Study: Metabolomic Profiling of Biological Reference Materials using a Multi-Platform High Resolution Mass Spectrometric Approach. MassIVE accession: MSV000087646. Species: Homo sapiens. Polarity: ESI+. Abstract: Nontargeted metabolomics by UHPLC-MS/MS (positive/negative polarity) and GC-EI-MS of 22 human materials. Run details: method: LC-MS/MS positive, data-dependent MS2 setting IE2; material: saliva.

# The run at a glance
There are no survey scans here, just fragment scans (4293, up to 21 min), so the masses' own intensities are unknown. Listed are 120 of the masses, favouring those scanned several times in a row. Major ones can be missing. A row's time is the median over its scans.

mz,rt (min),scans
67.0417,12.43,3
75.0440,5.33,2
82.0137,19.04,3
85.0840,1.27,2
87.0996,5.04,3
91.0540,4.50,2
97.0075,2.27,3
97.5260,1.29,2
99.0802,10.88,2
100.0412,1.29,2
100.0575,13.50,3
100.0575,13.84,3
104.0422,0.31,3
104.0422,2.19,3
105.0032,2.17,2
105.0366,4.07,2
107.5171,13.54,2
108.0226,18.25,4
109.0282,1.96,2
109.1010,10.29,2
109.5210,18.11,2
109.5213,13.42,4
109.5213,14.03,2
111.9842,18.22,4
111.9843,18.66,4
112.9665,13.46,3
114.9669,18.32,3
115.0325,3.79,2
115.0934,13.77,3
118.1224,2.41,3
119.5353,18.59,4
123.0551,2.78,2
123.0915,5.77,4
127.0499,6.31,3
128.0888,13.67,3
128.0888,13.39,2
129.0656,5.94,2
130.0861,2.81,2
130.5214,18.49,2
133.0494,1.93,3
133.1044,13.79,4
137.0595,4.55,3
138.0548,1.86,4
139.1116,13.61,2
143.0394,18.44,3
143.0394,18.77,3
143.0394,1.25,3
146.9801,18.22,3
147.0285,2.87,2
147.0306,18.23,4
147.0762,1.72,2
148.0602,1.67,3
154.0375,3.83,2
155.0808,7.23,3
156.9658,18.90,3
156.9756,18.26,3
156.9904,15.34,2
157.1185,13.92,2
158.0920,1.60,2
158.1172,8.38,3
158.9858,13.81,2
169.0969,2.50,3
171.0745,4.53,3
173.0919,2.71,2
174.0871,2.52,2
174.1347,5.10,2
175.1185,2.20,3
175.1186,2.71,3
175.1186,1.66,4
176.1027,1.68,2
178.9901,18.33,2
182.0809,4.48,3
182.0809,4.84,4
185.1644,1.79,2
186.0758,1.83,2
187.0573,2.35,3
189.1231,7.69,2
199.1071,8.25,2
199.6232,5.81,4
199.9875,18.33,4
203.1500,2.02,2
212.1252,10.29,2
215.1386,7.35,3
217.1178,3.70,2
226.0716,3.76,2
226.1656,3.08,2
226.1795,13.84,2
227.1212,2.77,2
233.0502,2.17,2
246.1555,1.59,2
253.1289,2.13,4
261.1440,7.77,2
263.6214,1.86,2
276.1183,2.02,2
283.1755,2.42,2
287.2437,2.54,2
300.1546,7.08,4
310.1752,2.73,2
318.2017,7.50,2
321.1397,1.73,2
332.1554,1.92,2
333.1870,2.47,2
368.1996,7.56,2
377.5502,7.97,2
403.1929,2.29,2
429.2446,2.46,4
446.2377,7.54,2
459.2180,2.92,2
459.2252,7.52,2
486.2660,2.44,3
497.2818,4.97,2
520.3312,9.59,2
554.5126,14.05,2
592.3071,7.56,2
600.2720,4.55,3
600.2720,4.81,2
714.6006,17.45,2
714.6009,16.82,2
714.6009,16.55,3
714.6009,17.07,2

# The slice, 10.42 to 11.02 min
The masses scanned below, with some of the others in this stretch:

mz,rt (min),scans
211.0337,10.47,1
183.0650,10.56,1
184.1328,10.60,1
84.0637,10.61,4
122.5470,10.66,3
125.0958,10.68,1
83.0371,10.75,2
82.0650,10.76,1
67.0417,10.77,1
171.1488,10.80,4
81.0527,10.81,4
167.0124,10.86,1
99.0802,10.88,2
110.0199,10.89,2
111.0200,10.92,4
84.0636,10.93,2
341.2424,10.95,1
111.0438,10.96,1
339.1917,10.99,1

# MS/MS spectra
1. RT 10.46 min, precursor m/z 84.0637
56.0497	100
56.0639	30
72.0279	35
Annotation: C4H7N2+; most likely C4H6N2 as [M+H]+. No structure assigned. What was isolated is the M+1 isotope of that ion. (p = 0.75)

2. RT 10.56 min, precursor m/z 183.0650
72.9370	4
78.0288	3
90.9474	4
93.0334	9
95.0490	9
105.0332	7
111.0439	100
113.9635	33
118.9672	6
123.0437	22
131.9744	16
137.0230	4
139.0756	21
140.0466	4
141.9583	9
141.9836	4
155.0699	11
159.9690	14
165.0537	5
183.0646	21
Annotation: C9H11O4+; most likely C9H10O4 as [M+H]+. No structure assigned. (p = 0.94). Class: Benzene and substituted derivatives.
Structure candidates for C9H10O4 [M+H]+, most likely first: 3-Ethoxy-4-hydroxybenzoic acid, CCOc1cc(C(=O)O)ccc1O 0.24; Ethyl 3,4-dihydroxybenzoate, CCOC(=O)c1ccc(O)c(O)c1 0.06; not listed 0.70
Peak assignments: 183.0646 C9H11O4+ (precursor); 165.0537 C9H9O3+ (loss of H2O); 155.0699 C8H11O3+ (loss of CO); 139.0756 C8H11O2+ (loss of CO2); 123.0437 C7H7O2+ (loss of C2H4O2); 111.0439 C6H7O2+ (loss of C3H4O2); 105.0332 C7H5O+ (loss of C2H6O3); 95.0490 C6H7O+ (loss of C3H4O3); 93.0334 C6H5O+ (loss of C3H6O3)

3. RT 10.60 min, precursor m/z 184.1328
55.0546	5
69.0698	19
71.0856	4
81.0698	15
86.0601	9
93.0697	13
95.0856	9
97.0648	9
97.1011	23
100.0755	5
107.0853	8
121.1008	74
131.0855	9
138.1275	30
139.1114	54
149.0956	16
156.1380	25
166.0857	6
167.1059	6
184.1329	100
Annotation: Ion formula C10H18NO2+; adduct and structure open. (p = 1.00).
Structure candidates, most likely first: azacycloundecane-2,11-dione, O=C1CCCCCCCCC(=O)N1 as [M+H]+ 0.08; 10-amino-10-oxodecanoic acid, NC(=O)CCCCCCCCC(=O)O as [M+H-H2O]+ 0.05; not listed 0.87
Peak assignments: 184.1329 C10H18NO2+ (precursor); 167.1059 C10H15O2+ (loss of NH3); 156.1380 C9H18NO+ (loss of CO); 149.0956 C10H13O+ (loss of H2O + NH3); 139.1114 C9H15O+ (loss of CH3NO); 138.1275 C9H16N+ (loss of CH2O2); 131.0855 C10H11+ (loss of 2 H2O + NH3); 121.1008 C9H13+ (loss of CH5NO2); 107.0853 C8H11+ (loss of C2H7NO2); 100.0755 C5H10NO+ (loss of C5H8O); 97.1011 C7H13+ (loss of C3H5NO2); 97.0648 C6H9O+ (loss of C4H9NO); 95.0856 C7H11+ (loss of C3H7NO2); 93.0697 C7H9+ (loss of C3H9NO2); 86.0601 C4H8NO+ (loss of C6H10O); 81.0698 C6H9+; 71.0856 C5H11+; 69.0698 C5H9+; 55.0546 C4H7+

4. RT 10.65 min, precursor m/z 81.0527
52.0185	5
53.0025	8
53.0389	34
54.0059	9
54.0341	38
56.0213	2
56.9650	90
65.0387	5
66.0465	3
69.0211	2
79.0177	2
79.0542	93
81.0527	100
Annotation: No annotation.

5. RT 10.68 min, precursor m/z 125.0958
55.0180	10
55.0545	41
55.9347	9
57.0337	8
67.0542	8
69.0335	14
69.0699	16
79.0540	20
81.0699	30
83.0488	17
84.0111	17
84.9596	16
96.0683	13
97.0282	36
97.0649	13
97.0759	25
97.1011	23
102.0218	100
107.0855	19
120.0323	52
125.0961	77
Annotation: Ion formula C8H13O+; adduct and structure open.

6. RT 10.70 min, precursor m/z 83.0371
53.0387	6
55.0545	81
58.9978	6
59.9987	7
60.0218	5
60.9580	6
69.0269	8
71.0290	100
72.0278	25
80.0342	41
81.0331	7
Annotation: Low-mass fragments fit 53.0387 C4H5+.

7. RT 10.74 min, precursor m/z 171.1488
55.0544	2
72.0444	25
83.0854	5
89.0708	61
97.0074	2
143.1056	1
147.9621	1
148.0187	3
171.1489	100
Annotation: C9H19N2O+; most likely C9H18N2O as [M+H]+. No structure assigned. (p = 0.89).
Structure candidates for C9H18N2O [M+H]+, most likely first: 3-Cyclohexyl-1,1-dimethylurea, CN(C)C(=O)NC1CCCCC1 0.28; not listed 0.72
Peak assignments: 171.1489 C9H19N2O+ (precursor); 89.0708 C3H9N2O+ (loss of C6H10); 83.0854 C6H11+ (loss of C3H8N2O); 72.0444 C3H6NO+ (loss of C6H13N)

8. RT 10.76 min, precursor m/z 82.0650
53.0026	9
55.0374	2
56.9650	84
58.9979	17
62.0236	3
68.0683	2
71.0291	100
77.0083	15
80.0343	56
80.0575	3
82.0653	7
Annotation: Ion formula C5H8N+; adduct and structure open. This ion alone may not settle the call. Much of the strong signal is not assigned to this ion.

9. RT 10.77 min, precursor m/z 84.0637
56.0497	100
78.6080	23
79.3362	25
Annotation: C4H7N2+; most likely C4H6N2 as [M+H]+. No structure assigned. What was isolated is the M+1 isotope of that ion. (p = 0.75)

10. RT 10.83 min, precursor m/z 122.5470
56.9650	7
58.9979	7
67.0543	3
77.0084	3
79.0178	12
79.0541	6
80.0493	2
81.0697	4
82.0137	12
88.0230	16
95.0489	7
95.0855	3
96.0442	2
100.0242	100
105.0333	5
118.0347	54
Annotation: No annotation.

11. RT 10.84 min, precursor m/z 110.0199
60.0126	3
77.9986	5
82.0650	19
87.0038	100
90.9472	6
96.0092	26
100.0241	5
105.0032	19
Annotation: Reads as inorganic or metal-containing ion. (p = 0.92)

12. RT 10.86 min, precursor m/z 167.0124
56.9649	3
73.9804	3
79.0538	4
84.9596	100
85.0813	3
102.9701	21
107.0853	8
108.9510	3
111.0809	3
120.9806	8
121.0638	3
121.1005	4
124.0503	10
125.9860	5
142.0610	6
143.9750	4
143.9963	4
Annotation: Reads as inorganic or metal-containing ion. A better scan would help confirm this. (p = 0.78)

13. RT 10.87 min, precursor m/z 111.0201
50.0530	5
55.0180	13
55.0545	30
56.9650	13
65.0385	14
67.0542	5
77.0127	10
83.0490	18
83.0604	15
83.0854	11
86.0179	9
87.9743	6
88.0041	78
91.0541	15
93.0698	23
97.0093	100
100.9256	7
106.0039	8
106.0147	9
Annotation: Tentative composition C4H8KO+. This ion alone may not settle the call.

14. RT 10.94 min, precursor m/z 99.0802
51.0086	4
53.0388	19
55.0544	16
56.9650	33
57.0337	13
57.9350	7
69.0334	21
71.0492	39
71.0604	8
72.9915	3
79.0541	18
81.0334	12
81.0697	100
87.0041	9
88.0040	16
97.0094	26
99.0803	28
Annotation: C6H11O+; most likely C6H10O as [M+H]+. No structure assigned. (p = 0.94).
Structure candidates for C6H10O [M+H]+, most likely first: Cyclohexanone, O=C1CCCCC1 0.16; 2,4-hexadien-1-ol, CC=CC=CCO 0.13; 2,4-dimethylcyclobut-2-en-1-ol, CC1=CC(C)C1O 0.04; not listed 0.67
Peak assignments: 99.0803 C6H11O+ (precursor); 81.0697 C6H9+ (loss of H2O); 71.0492 C4H7O+ (loss of C2H4); 69.0334 C4H5O+ (loss of C2H6); 57.0337 C3H5O+ (loss of C3H6); 55.0544 C4H7+ (loss of C2H4O); 53.0388 C4H5+ (loss of C2H6O)

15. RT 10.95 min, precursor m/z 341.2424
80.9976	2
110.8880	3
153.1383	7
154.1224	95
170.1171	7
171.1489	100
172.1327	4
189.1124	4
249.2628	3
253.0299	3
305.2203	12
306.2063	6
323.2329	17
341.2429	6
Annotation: C18H33N2O4+; most likely C18H32N2O4 as [M+H]+. No structure assigned. (p = 0.88).
Peak assignments: 341.2429 C18H33N2O4+ (precursor); 323.2329 C18H31N2O3+ (loss of H2O); 306.2063 C18H28NO3+ (loss of H2O + NH3); 189.1124 C9H17O4+; 171.1489 C9H19N2O+; 170.1171 C9H16NO2+; 154.1224 C9H16NO+; 153.1383 C9H17N2+

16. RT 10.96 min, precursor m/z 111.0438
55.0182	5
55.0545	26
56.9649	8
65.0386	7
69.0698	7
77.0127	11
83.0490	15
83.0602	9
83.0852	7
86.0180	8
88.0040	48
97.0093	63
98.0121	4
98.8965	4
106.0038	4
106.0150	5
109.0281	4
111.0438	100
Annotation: C6H7O2+; most likely C6H6O2 as [M+H]+. No structure assigned.

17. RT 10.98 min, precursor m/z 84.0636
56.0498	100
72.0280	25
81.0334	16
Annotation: C4H7N2+; most likely C4H6N2 as [M+H]+. No structure assigned. What was isolated is the M+1 isotope of that ion. (p = 0.91)

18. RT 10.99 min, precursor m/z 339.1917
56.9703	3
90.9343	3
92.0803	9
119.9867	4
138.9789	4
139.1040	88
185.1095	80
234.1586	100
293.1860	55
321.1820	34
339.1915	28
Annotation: C20H28NaO3+; most likely C20H28O3 as [M+Na]+. No structure assigned. This ion alone may not settle the call. (p = 0.70).
Peak assignments: 339.1915 C20H28NaO3+ (precursor); 321.1820 C20H26NaO2+ (loss of H2O); 293.1860 C19H26NaO+ (loss of CH2O2)

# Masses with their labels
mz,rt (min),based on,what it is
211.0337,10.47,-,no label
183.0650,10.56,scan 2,probably C9H10O4 [M+H]+
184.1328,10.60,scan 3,C10H18NO2+
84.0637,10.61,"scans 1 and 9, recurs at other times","perhaps an isotope peak of C4H7N2+ (perhaps background, or a peak's tail)"
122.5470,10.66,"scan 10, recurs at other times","no label (perhaps background, or a peak's tail)"
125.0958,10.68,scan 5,probably C8H13O+
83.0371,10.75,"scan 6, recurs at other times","no label (perhaps background, or a peak's tail)"
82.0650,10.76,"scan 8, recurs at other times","probably C5H8N+ (the spectrum may be mixed) (perhaps background, or a peak's tail)"
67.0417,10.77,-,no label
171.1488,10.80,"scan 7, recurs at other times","probably C9H18N2O [M+H]+ (perhaps background, or a peak's tail)"
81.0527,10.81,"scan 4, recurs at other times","no label (perhaps background, or a peak's tail)"
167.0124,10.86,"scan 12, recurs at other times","probably an inorganic or metal-containing ion (perhaps background, or a peak's tail)"
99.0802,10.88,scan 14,probably C6H10O [M+H]+
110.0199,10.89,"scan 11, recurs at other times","probably an inorganic or metal-containing ion (perhaps background, or a peak's tail)"
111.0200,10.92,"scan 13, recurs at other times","tentatively C4H8KO+ (perhaps background, or a peak's tail)"
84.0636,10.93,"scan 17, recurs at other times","perhaps an isotope peak of C4H7N2+ (perhaps background, or a peak's tail)"
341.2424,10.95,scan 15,probably C18H32N2O4 [M+H]+
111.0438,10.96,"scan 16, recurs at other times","probably C6H6O2 [M+H]+ (perhaps background, or a peak's tail)"
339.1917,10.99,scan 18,probably C20H28O3 [M+Na]+